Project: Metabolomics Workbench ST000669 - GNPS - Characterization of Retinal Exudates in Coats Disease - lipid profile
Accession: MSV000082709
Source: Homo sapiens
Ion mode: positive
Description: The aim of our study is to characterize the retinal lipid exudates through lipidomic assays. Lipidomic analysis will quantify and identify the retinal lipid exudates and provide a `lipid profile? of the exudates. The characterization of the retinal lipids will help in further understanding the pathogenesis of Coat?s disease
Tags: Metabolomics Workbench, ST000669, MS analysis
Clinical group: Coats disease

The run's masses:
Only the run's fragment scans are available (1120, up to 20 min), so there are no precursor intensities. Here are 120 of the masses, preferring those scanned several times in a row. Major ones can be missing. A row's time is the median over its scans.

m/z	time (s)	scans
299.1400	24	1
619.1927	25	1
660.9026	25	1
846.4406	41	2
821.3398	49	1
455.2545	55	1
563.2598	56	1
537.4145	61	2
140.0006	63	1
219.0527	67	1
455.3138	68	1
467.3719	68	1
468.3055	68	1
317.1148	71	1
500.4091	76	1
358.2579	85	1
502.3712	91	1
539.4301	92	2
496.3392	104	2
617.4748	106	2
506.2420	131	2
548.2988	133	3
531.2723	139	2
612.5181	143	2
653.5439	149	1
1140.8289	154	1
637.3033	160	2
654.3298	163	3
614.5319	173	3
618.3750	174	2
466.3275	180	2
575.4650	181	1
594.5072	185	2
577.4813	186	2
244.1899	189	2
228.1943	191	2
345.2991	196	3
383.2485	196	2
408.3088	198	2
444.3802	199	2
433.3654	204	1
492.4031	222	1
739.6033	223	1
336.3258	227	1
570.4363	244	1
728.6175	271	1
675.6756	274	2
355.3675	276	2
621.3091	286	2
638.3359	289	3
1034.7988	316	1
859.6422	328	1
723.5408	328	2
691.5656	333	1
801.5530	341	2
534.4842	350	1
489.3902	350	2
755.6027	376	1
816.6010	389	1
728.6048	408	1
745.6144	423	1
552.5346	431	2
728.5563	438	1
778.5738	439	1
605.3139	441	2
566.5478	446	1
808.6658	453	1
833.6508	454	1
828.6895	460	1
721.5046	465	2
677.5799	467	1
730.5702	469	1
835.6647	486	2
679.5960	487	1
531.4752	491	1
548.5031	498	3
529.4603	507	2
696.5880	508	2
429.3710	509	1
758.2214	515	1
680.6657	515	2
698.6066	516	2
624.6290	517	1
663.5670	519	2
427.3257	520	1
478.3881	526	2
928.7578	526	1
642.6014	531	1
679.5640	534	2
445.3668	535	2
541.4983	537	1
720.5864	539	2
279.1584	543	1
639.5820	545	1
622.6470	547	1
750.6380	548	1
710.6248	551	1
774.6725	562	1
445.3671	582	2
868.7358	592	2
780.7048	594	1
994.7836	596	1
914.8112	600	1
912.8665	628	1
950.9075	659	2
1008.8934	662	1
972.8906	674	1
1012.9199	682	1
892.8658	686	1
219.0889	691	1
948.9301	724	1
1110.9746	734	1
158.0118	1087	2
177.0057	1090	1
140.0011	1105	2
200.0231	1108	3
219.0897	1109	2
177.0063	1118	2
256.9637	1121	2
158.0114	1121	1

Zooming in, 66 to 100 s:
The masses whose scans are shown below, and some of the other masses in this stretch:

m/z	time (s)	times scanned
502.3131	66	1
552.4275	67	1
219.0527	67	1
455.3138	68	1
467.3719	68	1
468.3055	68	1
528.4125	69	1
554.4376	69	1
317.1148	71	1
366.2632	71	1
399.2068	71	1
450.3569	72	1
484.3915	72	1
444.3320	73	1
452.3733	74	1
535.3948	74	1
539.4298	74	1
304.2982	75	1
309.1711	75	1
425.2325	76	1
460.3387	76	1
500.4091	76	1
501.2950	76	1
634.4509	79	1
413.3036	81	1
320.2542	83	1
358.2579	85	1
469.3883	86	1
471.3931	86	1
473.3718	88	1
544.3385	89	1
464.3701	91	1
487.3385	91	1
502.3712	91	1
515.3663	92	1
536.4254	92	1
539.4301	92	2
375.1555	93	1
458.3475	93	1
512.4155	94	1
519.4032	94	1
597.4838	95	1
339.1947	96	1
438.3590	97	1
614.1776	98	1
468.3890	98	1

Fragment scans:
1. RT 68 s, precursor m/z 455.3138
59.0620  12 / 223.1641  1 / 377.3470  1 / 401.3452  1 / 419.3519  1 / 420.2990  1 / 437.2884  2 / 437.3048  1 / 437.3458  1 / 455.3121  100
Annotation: Best ion formula, uncertain: C27H44NaO4+. Another ion of the same compound would help confirm this.

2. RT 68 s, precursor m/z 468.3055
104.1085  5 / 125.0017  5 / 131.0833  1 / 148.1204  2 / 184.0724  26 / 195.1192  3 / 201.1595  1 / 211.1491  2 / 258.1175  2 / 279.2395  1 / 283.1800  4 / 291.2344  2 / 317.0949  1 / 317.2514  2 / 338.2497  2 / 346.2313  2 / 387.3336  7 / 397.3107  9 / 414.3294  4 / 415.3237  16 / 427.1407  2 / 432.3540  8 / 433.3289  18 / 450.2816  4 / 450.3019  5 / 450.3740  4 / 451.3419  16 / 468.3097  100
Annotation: Best ion formula, uncertain: C22H47NO7P+.

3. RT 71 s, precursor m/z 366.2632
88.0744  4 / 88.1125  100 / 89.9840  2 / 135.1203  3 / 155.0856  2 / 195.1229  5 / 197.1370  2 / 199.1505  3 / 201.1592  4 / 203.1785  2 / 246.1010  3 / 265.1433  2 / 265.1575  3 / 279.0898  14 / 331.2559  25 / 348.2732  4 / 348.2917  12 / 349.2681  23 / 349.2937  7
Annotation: Best ion formula, uncertain: C21H36NO4+. A better scan would help confirm this.
Annotated peaks: 88.1125 = C5H14N+

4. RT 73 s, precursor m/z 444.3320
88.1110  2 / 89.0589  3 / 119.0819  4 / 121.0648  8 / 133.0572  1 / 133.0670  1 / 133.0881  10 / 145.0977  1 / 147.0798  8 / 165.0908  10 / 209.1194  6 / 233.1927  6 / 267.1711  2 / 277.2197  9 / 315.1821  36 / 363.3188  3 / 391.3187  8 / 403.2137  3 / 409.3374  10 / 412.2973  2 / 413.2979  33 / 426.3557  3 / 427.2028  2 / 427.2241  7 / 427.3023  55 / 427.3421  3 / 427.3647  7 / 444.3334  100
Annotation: Best ion formula, uncertain: C24H46NO6+. A better scan would help confirm this.

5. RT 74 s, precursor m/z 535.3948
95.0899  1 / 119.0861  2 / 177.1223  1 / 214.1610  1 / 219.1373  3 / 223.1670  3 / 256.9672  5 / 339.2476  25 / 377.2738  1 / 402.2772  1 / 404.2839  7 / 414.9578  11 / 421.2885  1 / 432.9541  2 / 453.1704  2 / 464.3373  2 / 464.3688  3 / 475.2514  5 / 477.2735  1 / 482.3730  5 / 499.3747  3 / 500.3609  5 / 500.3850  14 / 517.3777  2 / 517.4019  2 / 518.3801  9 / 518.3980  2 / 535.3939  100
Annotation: Best ion formula, uncertain: C30H56NaO6+. Another ion of the same compound would help confirm this.

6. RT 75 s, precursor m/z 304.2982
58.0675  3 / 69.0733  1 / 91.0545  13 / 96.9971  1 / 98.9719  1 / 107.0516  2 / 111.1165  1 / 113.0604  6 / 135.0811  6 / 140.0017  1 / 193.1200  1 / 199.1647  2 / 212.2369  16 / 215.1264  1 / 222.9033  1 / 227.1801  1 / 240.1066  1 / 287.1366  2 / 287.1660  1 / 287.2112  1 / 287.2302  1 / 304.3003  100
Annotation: Composition C21H38N+; not identified further. Class: Benzene and substituted derivatives.
Annotated peaks: 91.0545 = C7H7+; 111.1165 = C8H15+; 212.2369 = C14H30N+ loss of C7H8; 304.3003 = precursor

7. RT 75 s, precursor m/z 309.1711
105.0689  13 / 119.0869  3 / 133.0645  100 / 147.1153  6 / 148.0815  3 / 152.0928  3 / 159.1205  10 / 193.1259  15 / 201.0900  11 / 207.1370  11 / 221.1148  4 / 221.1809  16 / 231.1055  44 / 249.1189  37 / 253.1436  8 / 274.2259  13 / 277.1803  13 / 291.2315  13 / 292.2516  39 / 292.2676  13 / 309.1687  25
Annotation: Best ion formula, uncertain: C17H25O5+. A better scan would help confirm this.

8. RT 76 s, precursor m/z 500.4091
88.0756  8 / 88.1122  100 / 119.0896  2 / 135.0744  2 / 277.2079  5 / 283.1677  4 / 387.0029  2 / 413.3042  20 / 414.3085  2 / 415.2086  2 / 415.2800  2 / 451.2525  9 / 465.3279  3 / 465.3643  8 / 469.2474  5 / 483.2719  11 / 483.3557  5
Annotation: By mass alone: 88.1122 C5H14N+, 88.0756 C4H10NO+. Ranked ion formulas (unconfirmed): C32H54NO3+ 0.25. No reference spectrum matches.

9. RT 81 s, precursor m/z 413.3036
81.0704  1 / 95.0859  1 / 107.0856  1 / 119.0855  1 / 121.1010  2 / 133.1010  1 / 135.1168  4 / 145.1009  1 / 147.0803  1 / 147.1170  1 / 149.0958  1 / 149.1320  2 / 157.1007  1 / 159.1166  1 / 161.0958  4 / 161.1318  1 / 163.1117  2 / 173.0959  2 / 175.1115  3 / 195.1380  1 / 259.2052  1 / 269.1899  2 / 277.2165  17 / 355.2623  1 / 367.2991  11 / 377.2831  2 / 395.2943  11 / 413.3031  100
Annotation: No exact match. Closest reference: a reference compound, CC(CCC(=O)O)C1CCC2C3=CC=C4CC(=O)CCC4(C)C3CCC21C ([M+H]+ 371.2581), shifted by +42.0470 (+C3H6). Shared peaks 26, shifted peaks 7. Formula C27H40O3, [M+H]+. The link is tentative.
Annotated peaks: 95.0859 = C7H11+; 107.0856 = C8H11+; 119.0855 = C9H11+; 121.1010 = C9H13+; 133.1010 = C10H13+; 135.1168 = C10H15+; 145.1009 = C11H13+; 147.0803 = C10H11O+; 147.1170 = C11H15+; 149.0958 = C10H13O+; 149.1320 = C11H17+; 157.1007 = C12H13+; 159.1166 = C12H15+; 161.0958 = C11H13O+; 161.1318 = C12H17+; 163.1117 = C11H15O+; 173.0959 = C12H13O+; 175.1115 = C12H15O+; 195.1380 = C12H19O2+; 259.2052 = C18H27O+; 277.2165 = C18H29O2+; 355.2623 = C24H35O2+ loss of C3H6O; 377.2831 = C27H37O+ loss of 2 H2O; 395.2943 = C27H39O2+ loss of H2O; 413.3031 = precursor

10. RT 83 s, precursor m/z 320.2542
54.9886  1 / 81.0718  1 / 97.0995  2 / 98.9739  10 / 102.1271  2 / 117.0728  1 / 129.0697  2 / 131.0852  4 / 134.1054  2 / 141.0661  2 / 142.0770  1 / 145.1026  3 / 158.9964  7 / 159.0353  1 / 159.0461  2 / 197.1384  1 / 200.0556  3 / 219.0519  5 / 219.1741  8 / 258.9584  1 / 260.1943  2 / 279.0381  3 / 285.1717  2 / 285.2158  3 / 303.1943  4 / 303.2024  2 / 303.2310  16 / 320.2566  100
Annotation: By mass alone: 102.1271 C6H16N+. No formula scored well. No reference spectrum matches.

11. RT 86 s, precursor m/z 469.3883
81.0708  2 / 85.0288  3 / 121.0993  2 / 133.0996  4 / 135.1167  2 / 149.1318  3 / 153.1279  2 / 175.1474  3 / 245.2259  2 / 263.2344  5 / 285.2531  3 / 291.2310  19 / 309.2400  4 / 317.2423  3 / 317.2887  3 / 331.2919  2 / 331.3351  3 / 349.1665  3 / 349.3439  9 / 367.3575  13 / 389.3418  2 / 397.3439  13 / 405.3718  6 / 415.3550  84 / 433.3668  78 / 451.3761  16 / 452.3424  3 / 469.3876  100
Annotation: Ion C28H53O5+, likely [M+H]+ of C28H52O5; structure open.
Annotated peaks: 309.2400 = C19H33O3+; 349.3439 = C24H45O+; 367.3575 = C24H47O2+; 397.3439 = C28H45O+; 405.3718 = C27H49O2+ loss of CH2O2 + H2O; 415.3550 = C28H47O2+ loss of 3 H2O; 433.3668 = C28H49O3+ loss of 2 H2O; 451.3761 = C28H51O4+ loss of H2O; 469.3876 = precursor

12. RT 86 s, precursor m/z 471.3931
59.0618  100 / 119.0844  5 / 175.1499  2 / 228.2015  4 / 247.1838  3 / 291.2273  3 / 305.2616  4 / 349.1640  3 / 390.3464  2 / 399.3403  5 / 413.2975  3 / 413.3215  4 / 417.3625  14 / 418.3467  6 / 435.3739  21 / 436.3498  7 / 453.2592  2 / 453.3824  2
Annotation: Best ion formula, uncertain: C28H53O5+. The selected precursor is its M+2 isotope peak.

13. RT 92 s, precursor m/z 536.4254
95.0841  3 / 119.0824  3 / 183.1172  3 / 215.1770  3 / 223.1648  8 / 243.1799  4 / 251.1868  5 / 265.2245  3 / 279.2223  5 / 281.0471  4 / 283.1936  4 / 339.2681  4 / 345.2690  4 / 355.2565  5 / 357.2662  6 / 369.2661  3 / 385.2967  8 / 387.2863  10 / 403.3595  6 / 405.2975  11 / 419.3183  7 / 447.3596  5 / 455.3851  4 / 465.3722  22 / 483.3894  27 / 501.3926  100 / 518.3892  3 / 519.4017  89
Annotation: Best ion formula, uncertain: C32H58NO5+.
Annotated peaks: 385.2967 = C22H41O5+; 405.2975 = C25H41O4+; 447.3596 = C32H47O+; 465.3722 = C32H49O2+; 501.3926 = C32H53O4+ loss of H2O + NH3; 519.4017 = C32H55O5+ loss of NH3

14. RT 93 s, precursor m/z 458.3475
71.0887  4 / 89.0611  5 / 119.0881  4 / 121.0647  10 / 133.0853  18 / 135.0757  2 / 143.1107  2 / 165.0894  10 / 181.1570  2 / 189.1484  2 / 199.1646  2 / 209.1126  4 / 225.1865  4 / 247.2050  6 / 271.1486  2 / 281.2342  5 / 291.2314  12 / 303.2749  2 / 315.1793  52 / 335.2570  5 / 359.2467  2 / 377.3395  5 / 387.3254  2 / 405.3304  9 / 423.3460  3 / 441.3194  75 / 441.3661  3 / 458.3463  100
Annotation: Ion C25H48NO6+, likely [M+NH4]+ of C25H44O6; structure open. Class: Benzene and substituted derivatives.
Possible structures for C25H44O6 [M+NH4]+ (probability): CCCCCCC(C)(C)c1ccc(OCCOCCOCCOCCOCCO)cc1 0.50; CCCCCCCCCc1ccc(OCCOCCOCCOCCOCCO)cc1 0.06; CCC(C)CCC(CC)c1ccc(OCCOCCOCCOCCOCCO)cc1 0.04; CCCCCC(C)(CC)c1ccc(OCCOCCOCCOCCOCCO)cc1 0.04; other 0.36
Annotated peaks: 121.0647 = C8H9O+; 247.2050 = C17H27O+; 315.1793 = C16H27O6+; 441.3194 = C25H45O6+ loss of NH3; 458.3463 = precursor

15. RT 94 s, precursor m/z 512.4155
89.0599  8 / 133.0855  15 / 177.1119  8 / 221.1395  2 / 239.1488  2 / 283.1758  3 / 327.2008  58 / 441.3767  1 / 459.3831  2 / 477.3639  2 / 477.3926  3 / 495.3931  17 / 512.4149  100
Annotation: Ion C26H58NO8+, likely [M+NH4]+ of C26H54O8; structure open. Class: Organooxygen compounds.
Possible structures for C26H54O8 [M+NH4]+ (probability): Dodecylheptaglycol, CCCCCCCCCCCCOCCOCCOCCOCCOCCOCCOCCO 0.18; CCCCCCCCCCC(C)OCCOCCOCCOCCOCCOCCOCCO (in silico) 0.07; CCCCCCCC(CCCC)OCCOCCOCCOCCOCCOCCOCCO 0.06; other 0.69
Annotated peaks: 89.0599 = C4H9O2+; 133.0855 = C6H13O3+; 177.1119 = C8H17O4+; 283.1758 = C12H27O7+; 327.2008 = C14H31O8+; 512.4149 = precursor

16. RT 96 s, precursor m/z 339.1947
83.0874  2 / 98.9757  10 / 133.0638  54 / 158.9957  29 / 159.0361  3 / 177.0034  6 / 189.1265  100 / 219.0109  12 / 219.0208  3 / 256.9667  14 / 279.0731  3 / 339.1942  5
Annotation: Ranked ion formulas (unconfirmed): C22H27O3+ 0.54. Assuming C22H27O3+: assigned ions: 189.1265 C13H17O+, 133.0638 C9H9O+. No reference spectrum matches.

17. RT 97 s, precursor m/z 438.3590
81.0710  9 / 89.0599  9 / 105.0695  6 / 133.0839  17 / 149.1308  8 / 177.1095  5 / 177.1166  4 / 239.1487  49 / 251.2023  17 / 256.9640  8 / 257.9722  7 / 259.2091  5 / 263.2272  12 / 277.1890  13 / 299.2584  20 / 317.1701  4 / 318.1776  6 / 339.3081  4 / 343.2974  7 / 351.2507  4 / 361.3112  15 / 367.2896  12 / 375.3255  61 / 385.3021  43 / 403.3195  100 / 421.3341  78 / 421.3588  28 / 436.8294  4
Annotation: Neutral losses: NH3 to 421.3341. By mass alone: 105.0695 C8H9+, 89.0599 C4H9O2+. No formula scored well. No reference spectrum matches.

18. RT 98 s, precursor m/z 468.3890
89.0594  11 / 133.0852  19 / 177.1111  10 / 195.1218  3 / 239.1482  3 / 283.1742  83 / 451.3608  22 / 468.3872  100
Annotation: Ion C24H54NO7+, likely [M+NH4]+ of C24H50O7; structure open. Class: Organooxygen compounds.
Possible structures for C24H50O7 [M+NH4]+ (probability): Hexaethylene glycol monododecyl ether, CCCCCCCCCCCCOCCOCCOCCOCCOCCOCCO 0.45; CCCCCCCCCCC(C)OCCOCCOCCOCCOCCOCCO (in silico) 0.04; CCCCCCCC(CCCC)OCCOCCOCCOCCOCCOCCO 0.03; other 0.48
Annotated peaks: 239.1482 = C10H23O6+; 283.1742 = C12H27O7+; 451.3608 = C24H51O7+ loss of NH3; 468.3872 = precursor

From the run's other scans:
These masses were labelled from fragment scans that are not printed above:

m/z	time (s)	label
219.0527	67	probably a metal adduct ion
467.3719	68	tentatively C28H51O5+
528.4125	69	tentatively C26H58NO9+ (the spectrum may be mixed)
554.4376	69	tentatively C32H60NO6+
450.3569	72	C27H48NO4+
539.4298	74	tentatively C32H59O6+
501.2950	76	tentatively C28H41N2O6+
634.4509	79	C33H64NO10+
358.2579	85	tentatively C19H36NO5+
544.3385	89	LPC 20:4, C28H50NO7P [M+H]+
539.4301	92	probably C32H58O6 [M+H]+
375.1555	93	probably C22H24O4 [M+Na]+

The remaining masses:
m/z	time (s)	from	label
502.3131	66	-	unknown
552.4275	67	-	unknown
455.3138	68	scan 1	tentatively C27H44NaO4+
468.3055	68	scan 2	tentatively C22H47NO7P+
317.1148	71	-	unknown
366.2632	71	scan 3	tentatively C21H36NO4+
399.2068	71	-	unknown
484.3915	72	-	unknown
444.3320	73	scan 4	tentatively C24H46NO6+
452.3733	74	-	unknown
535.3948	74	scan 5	tentatively C30H56NaO6+
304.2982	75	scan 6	C21H38N+
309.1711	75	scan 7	tentatively C17H25O5+
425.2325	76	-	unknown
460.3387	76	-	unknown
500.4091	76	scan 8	unknown
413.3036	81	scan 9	probably C27H40O3 [M+H]+
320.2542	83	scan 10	unknown
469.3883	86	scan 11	probably C28H52O5 [M+H]+
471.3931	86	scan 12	perhaps an isotope peak of C28H53O5+
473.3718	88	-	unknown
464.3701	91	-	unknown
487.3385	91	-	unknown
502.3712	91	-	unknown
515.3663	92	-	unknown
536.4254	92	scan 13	tentatively C32H58NO5+
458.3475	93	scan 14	probably C25H44O6 [M+NH4]+
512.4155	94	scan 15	probably C26H54O8 [M+NH4]+, in a PEG-type series, so probably a contaminant
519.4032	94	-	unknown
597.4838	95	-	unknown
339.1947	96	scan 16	unknown
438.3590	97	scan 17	unknown
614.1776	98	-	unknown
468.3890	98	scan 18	probably C24H50O7 [M+NH4]+, in a PEG-type series, so probably a contaminant